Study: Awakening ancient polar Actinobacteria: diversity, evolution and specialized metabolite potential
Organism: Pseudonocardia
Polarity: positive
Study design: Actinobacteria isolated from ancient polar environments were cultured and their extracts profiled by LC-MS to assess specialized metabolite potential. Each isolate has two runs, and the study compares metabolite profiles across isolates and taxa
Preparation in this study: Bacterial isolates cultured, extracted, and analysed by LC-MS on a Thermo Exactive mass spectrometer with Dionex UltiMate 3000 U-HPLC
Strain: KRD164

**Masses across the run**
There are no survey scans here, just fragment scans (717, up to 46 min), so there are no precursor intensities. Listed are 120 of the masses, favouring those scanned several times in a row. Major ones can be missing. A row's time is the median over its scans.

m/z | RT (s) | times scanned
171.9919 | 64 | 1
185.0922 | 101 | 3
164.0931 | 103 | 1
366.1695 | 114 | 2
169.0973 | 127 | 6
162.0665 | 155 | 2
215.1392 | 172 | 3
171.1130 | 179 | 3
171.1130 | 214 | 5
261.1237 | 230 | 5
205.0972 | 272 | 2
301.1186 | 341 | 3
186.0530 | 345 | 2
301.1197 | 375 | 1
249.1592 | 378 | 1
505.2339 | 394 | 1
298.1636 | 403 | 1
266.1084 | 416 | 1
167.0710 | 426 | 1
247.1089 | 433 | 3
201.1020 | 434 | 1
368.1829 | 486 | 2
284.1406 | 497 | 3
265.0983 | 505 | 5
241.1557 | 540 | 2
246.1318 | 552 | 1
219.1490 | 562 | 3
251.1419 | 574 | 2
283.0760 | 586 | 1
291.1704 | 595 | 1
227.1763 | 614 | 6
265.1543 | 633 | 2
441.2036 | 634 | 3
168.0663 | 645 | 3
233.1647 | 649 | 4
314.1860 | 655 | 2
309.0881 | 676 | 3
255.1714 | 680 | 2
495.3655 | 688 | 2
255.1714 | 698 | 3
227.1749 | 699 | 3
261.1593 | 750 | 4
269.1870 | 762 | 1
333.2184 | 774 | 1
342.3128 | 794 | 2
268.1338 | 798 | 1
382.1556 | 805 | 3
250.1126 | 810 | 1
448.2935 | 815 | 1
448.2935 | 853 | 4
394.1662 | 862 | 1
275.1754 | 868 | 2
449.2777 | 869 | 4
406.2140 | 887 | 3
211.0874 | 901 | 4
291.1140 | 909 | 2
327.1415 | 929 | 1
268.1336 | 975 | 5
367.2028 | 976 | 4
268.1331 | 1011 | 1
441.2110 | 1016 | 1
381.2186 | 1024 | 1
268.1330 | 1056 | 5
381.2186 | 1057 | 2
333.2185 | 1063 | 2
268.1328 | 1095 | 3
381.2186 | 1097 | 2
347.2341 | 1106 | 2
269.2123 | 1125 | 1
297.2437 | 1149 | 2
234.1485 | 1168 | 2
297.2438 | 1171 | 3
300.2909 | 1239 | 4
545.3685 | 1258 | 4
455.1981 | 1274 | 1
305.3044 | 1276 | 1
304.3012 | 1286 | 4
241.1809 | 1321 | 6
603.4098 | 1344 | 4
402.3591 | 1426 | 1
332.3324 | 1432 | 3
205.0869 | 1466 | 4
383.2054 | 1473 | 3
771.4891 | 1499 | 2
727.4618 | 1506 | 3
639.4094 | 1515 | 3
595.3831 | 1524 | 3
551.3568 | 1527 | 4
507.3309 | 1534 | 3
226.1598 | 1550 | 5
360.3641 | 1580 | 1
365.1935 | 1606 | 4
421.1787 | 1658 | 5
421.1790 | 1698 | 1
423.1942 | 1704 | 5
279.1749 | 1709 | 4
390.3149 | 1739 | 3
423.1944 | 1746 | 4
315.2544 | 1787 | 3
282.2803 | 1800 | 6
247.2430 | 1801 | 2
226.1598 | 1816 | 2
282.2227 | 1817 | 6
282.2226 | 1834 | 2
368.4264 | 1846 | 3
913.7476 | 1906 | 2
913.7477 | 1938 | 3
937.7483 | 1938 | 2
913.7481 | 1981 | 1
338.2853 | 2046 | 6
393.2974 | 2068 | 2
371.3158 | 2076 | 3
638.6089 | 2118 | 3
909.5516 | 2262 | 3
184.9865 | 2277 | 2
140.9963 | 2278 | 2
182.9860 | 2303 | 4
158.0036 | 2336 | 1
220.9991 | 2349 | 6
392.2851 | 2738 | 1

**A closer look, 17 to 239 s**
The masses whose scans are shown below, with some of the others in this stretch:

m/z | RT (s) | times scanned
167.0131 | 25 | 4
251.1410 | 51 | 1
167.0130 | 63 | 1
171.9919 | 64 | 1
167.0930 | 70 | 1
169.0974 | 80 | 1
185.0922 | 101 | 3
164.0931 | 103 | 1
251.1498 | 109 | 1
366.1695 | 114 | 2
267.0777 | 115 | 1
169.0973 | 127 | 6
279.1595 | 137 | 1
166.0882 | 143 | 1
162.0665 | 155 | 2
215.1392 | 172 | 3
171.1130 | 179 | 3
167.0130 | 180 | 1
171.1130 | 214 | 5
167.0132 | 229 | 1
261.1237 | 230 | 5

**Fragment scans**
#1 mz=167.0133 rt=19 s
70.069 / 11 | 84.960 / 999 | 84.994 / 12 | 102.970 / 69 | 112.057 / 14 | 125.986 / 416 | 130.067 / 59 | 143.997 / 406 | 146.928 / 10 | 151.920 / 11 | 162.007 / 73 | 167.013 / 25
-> Likely inorganic or metal-containing ion.

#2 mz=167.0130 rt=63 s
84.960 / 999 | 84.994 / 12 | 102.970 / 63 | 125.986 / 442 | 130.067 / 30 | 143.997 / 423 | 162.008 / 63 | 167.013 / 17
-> Likely inorganic or metal-containing ion.

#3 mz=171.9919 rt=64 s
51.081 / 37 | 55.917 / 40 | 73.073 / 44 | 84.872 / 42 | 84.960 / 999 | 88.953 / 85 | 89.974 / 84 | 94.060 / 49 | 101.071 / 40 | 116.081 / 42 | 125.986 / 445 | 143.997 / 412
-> Likely inorganic or metal-containing ion.

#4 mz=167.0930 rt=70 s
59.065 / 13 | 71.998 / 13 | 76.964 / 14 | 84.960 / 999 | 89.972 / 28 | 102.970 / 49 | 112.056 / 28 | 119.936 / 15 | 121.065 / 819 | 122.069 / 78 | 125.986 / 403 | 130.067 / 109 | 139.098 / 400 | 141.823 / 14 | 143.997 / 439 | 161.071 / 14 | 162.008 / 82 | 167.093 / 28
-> Tentative composition C7H11N4O+. This spectrum alone may not be enough to confirm it. Some main peaks are unassigned, so the spectrum may be mixed.

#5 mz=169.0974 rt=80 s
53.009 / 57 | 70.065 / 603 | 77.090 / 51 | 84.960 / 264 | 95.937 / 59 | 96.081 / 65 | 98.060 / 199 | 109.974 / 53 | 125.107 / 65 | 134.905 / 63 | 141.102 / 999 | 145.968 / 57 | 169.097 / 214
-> [M+H]+ of C8H12N2O2; best candidate, uncertain: Cyclo(-Ala-Pro), CC1N=C(O)C2CCCN2C1=O.
Candidates for C8H12N2O2 [M+H]+, with the chance of each: Cyclo(-Ala-Pro), CC1N=C(O)C2CCCN2C1=O: 0.66 | CC1C(=O)NC(=O)C2CCCN12: 0.03 | none of these: 0.31

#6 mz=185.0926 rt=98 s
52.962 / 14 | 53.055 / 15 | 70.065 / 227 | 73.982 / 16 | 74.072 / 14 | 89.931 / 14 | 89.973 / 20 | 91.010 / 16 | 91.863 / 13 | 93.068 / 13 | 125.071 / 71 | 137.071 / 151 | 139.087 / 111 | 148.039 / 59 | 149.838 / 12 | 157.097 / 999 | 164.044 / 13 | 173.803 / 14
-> Likely formula C8H12N2O3 ([M+H]+, ion C8H13N2O3+).
Candidates for C8H12N2O3 [M+H]+, with the chance of each: O=C1NC(CO)C(=O)N2CCCC12: 0.38 | O=C1C(CO)NC(=O)N2CCCC12: 0.04 | S,R,R-cyclo(Ala, OHPro), CC1N=C(O)C2CC(O)CN2C1=O: 0.03 | none of these: 0.55

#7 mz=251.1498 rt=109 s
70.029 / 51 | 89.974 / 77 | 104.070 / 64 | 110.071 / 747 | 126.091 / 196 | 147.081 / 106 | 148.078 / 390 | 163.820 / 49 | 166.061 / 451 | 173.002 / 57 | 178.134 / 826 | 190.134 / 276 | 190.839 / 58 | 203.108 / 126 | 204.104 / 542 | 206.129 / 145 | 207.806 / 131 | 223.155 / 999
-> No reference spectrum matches. Formula: undetermined. Mass differences fit CO to 223.155, CH3NO to 206.129. By mass alone: 110.071 C5H8N3+, 104.070 C4H10NO2+, 70.029 C3H4NO+. Often a marker: 110.071 (histidine immonium); isomers are possible.

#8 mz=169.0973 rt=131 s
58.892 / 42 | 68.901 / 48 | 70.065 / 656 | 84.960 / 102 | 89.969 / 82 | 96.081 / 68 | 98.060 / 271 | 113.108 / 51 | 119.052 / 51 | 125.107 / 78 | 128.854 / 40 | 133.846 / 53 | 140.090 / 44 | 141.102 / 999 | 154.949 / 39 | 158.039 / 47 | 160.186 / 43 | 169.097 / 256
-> [M+H]+ of C8H12N2O2; best candidate, uncertain: Cyclo(-Ala-Pro), CC1N=C(O)C2CCCN2C1=O.
Candidates for C8H12N2O2 [M+H]+, with the chance of each: Cyclo(-Ala-Pro), CC1N=C(O)C2CCCN2C1=O: 0.66 | CC1C(=O)NC(=O)C2CCCN12: 0.03 | none of these: 0.31

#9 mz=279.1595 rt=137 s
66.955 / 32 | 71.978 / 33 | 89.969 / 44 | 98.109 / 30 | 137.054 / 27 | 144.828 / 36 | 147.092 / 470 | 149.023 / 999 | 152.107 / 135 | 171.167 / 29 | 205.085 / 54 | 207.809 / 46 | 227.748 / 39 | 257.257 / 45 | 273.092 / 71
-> [M+H]+ of C16H22O4; a weak lead is Dibutyl phthalate, CCCCOC(=O)c1ccccc1C(=O)OCCCC or something close to it.
Candidates for C16H22O4 [M+H]+, with the chance of each: Dibutyl phthalate, CCCCOC(=O)c1ccccc1C(=O)OCCCC: 0.34 | Butyl isobutyl phthalate, CCCCOC(=O)c1ccccc1C(=O)OCC(C)C: 0.05 | none of these: 0.61

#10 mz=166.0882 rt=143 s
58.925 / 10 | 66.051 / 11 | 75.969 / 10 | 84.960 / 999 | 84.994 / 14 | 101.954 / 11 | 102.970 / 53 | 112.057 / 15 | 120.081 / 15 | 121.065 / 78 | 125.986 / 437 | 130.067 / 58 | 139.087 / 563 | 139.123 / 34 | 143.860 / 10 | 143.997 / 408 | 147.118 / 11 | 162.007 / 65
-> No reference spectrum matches. Formula: undetermined. By mass alone: 121.065 C8H9O+.

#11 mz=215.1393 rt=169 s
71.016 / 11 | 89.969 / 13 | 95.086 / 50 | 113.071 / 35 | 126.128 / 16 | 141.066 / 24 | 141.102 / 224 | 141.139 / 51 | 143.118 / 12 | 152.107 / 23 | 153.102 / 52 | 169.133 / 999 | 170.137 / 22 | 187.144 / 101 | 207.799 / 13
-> Tentative composition C10H19N2O3+.
Candidates for C10H18N2O3 [M+H]+, with the chance of each: Dethiobiotin, CC1NC(=O)NC1CCCCCC(=O)O: 0.08 | 3-butan-2-yl-6-(1-hydroxyethyl)piperazine-2,5-dione, CCC(C)C1NC(=O)C(C(C)O)NC1=O (in silico): 0.06 | CC(C)CC1NC(=O)C(C(C)O)NC1=O: 0.04 | none of these: 0.82

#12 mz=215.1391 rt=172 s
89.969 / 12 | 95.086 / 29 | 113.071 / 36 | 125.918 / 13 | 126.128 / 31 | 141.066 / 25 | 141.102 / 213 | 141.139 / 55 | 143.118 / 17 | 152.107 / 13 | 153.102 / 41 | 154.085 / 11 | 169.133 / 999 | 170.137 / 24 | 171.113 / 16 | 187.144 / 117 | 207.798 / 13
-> Tentative composition C10H19N2O3+.
Candidates for C10H18N2O3 [M+H]+, with the chance of each: Dethiobiotin, CC1NC(=O)NC1CCCCCC(=O)O: 0.08 | 3-butan-2-yl-6-(1-hydroxyethyl)piperazine-2,5-dione, CCC(C)C1NC(=O)C(C(C)O)NC1=O (in silico): 0.06 | CC(C)CC1NC(=O)C(C(C)O)NC1=O: 0.04 | none of these: 0.82

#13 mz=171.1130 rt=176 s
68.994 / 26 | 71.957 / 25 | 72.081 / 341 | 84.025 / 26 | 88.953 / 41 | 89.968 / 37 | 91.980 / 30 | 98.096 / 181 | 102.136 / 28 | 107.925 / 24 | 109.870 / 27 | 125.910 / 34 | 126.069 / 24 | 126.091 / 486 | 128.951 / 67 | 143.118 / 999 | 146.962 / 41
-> Likely formula C8H14N2O2 ([M+H]+, ion C8H15N2O2+). Likely class: Carboxylic acids and derivatives.
Candidates for C8H14N2O2 [M+H]+, with the chance of each: 2-methyl-5-propan-2-yl-2,5-dihydropyrazine-3,6-diol, CC1N=C(O)C(C(C)C)N=C1O: 0.43 | 3-ethyl-3,6-dimethylpiperazine-2,5-dione, CCC1(C)NC(=O)C(C)NC1=O: 0.05 | none of these: 0.52

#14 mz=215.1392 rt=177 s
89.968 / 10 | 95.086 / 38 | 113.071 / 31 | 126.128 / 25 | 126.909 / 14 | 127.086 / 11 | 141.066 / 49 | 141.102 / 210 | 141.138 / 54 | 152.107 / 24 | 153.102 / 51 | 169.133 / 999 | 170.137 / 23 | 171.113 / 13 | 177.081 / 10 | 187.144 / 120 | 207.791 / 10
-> Tentative composition C10H19N2O3+.
Candidates for C10H18N2O3 [M+H]+, with the chance of each: Dethiobiotin, CC1NC(=O)NC1CCCCCC(=O)O: 0.08 | 3-butan-2-yl-6-(1-hydroxyethyl)piperazine-2,5-dione, CCC(C)C1NC(=O)C(C(C)O)NC1=O (in silico): 0.06 | CC(C)CC1NC(=O)C(C(C)O)NC1=O: 0.04 | none of these: 0.82

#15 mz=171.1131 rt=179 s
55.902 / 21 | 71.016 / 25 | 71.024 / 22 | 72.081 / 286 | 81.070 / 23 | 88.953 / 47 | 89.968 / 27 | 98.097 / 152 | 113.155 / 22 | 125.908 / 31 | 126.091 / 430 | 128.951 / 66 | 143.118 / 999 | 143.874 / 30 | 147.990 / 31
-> Likely formula C8H14N2O2 ([M+H]+, ion C8H15N2O2+).
Candidates for C8H14N2O2 [M+H]+, with the chance of each: 2-methyl-5-propan-2-yl-2,5-dihydropyrazine-3,6-diol, CC1N=C(O)C(C(C)C)N=C1O: 0.43 | 3-ethyl-3,6-dimethylpiperazine-2,5-dione, CCC1(C)NC(=O)C(C)NC1=O: 0.05 | none of these: 0.52

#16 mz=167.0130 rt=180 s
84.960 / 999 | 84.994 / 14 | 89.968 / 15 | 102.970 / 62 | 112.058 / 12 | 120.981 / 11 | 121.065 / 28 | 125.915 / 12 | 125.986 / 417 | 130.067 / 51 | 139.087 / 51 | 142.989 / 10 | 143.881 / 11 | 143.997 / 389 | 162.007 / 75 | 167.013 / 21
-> Likely inorganic or metal-containing ion.

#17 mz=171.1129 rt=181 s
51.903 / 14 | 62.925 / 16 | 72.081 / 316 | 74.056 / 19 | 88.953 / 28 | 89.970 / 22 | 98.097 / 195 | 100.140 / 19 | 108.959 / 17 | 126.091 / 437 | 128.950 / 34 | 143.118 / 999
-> Likely formula C8H14N2O2 ([M+H]+, ion C8H15N2O2+).
Candidates for C8H14N2O2 [M+H]+, with the chance of each: 2-methyl-5-propan-2-yl-2,5-dihydropyrazine-3,6-diol, CC1N=C(O)C(C(C)C)N=C1O: 0.43 | 3-ethyl-3,6-dimethylpiperazine-2,5-dione, CCC1(C)NC(=O)C(C)NC1=O: 0.05 | none of these: 0.52

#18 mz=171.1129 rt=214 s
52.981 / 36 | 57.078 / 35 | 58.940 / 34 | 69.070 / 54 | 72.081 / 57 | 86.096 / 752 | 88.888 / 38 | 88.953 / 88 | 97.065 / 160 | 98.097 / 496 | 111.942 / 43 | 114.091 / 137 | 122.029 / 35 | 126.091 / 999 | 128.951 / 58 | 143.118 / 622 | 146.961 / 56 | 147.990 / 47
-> Likely formula C8H14N2O2 ([M+H]+, ion C8H15N2O2+).
Candidates for C8H14N2O2 [M+H]+, with the chance of each: 3-(2-methylpropyl)piperazine-2,5-dione, CC(C)CC1NC(=O)CNC1=O: 0.05 | 3,3-diethylpiperazine-2,5-dione, CCC1(CC)NC(=O)CNC1=O: 0.04 | CCC(C)C1NC(=O)CNC1=O: 0.04 | 3-butan-2-ylpiperazine-2,6-dione, CCC(C)C1NCC(=O)NC1=O: 0.04 | 3-methyl-3-propan-2-ylpiperazine-2,5-dione, CC(C)C1(C)NC(=O)CNC1=O: 0.03 | none of these: 0.80

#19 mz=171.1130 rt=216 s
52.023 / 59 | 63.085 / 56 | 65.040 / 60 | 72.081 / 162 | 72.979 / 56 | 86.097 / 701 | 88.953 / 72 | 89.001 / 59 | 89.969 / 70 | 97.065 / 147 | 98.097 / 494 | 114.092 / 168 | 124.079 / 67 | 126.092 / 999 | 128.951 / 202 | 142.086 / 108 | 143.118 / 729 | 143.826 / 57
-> Likely formula C8H14N2O2 ([M+H]+, ion C8H15N2O2+).
Candidates for C8H14N2O2 [M+H]+, with the chance of each: 3-(2-methylpropyl)piperazine-2,5-dione, CC(C)CC1NC(=O)CNC1=O: 0.05 | 3,3-diethylpiperazine-2,5-dione, CCC1(CC)NC(=O)CNC1=O: 0.04 | CCC(C)C1NC(=O)CNC1=O: 0.04 | 3-butan-2-ylpiperazine-2,6-dione, CCC(C)C1NCC(=O)NC1=O: 0.04 | 3-methyl-3-propan-2-ylpiperazine-2,5-dione, CC(C)C1(C)NC(=O)CNC1=O: 0.03 | none of these: 0.80

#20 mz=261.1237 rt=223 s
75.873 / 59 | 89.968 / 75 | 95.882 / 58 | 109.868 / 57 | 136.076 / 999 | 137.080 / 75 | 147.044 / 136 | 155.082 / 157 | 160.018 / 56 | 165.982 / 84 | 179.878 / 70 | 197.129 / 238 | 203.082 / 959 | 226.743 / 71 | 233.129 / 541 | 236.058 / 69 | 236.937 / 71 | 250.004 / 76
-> Likely cyclo(tyrosyl-prolyl), O=C1NC(Cc2ccc(O)cc2)C(=O)N2CCCC12 or a close isomer (C14H16N2O3, [M+H]+).

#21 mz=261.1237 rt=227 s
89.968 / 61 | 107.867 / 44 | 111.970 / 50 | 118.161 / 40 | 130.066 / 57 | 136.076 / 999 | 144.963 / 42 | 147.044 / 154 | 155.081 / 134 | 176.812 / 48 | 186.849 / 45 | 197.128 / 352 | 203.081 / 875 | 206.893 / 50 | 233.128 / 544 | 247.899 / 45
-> Likely cyclo(tyrosyl-prolyl), O=C1NC(Cc2ccc(O)cc2)C(=O)N2CCCC12 or a close isomer (C14H16N2O3, [M+H]+).

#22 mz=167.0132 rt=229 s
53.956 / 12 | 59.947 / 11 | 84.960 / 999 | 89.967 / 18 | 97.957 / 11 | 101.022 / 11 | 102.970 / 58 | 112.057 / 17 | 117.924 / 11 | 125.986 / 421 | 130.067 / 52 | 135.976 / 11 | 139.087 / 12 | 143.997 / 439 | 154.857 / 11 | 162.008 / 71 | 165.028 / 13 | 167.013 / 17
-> Likely inorganic or metal-containing ion.

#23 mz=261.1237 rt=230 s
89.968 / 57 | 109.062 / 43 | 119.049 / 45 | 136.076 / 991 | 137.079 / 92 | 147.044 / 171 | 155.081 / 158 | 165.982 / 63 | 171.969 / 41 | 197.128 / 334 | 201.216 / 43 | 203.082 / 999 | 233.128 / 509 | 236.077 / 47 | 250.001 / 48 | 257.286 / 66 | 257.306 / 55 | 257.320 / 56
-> Likely cyclo(tyrosyl-prolyl), O=C1NC(Cc2ccc(O)cc2)C(=O)N2CCCC12 or a close isomer (C14H16N2O3, [M+H]+).

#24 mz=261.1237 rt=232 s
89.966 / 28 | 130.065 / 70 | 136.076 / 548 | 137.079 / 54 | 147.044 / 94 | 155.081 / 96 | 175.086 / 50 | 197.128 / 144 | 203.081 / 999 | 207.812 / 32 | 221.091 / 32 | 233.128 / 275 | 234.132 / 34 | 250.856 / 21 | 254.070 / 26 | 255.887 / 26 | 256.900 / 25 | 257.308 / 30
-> Likely formula C14H16N2O3 ([M+H]+, ion C14H17N2O3+). A better scan would help confirm this.
Candidates for C14H16N2O3 [M+H]+, with the chance of each: cyclo(tyrosyl-prolyl), O=C1NC(Cc2ccc(O)cc2)C(=O)N2CCCC12: 0.20 | none of these: 0.80

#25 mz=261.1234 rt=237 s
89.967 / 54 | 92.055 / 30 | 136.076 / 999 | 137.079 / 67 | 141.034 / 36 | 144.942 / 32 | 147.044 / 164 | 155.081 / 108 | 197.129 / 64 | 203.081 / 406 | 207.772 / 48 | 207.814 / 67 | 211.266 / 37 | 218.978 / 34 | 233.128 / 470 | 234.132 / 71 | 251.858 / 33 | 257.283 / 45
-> Likely cyclo(tyrosyl-prolyl), O=C1NC(Cc2ccc(O)cc2)C(=O)N2CCCC12 or a close isomer (C14H16N2O3, [M+H]+).

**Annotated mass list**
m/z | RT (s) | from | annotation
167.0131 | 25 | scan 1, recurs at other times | probably an inorganic or metal-containing ion (perhaps background, or a peak's tail)
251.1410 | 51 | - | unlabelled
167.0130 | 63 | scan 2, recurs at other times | probably an inorganic or metal-containing ion (perhaps background, or a peak's tail)
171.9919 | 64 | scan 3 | probably an inorganic or metal-containing ion
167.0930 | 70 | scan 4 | tentatively C7H11N4O+ (the spectrum may be mixed)
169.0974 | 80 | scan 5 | tentatively Cyclo(-Ala-Pro), C8H12N2O2 [M+H]+
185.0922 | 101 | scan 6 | probably C8H12N2O3 [M+H]+
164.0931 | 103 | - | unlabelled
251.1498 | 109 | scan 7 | unlabelled
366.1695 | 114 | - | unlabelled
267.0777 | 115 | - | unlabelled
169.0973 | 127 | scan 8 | tentatively Cyclo(-Ala-Pro), C8H12N2O2 [M+H]+
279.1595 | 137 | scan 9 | tentatively Dibutyl phthalate or an isomer, C16H22O4 [M+H]+, usually a lab contaminant
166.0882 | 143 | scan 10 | unlabelled
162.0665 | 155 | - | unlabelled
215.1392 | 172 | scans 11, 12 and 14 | tentatively C10H19N2O3+
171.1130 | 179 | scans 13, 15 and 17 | probably C8H14N2O2 [M+H]+
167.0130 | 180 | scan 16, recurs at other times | probably an inorganic or metal-containing ion (perhaps background, or a peak's tail)
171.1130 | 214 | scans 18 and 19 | probably C8H14N2O2 [M+H]+
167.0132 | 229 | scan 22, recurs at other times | probably an inorganic or metal-containing ion (perhaps background, or a peak's tail)
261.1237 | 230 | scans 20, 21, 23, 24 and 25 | likely cyclo(tyrosyl-prolyl) or an isomer, C14H16N2O3 [M+H]+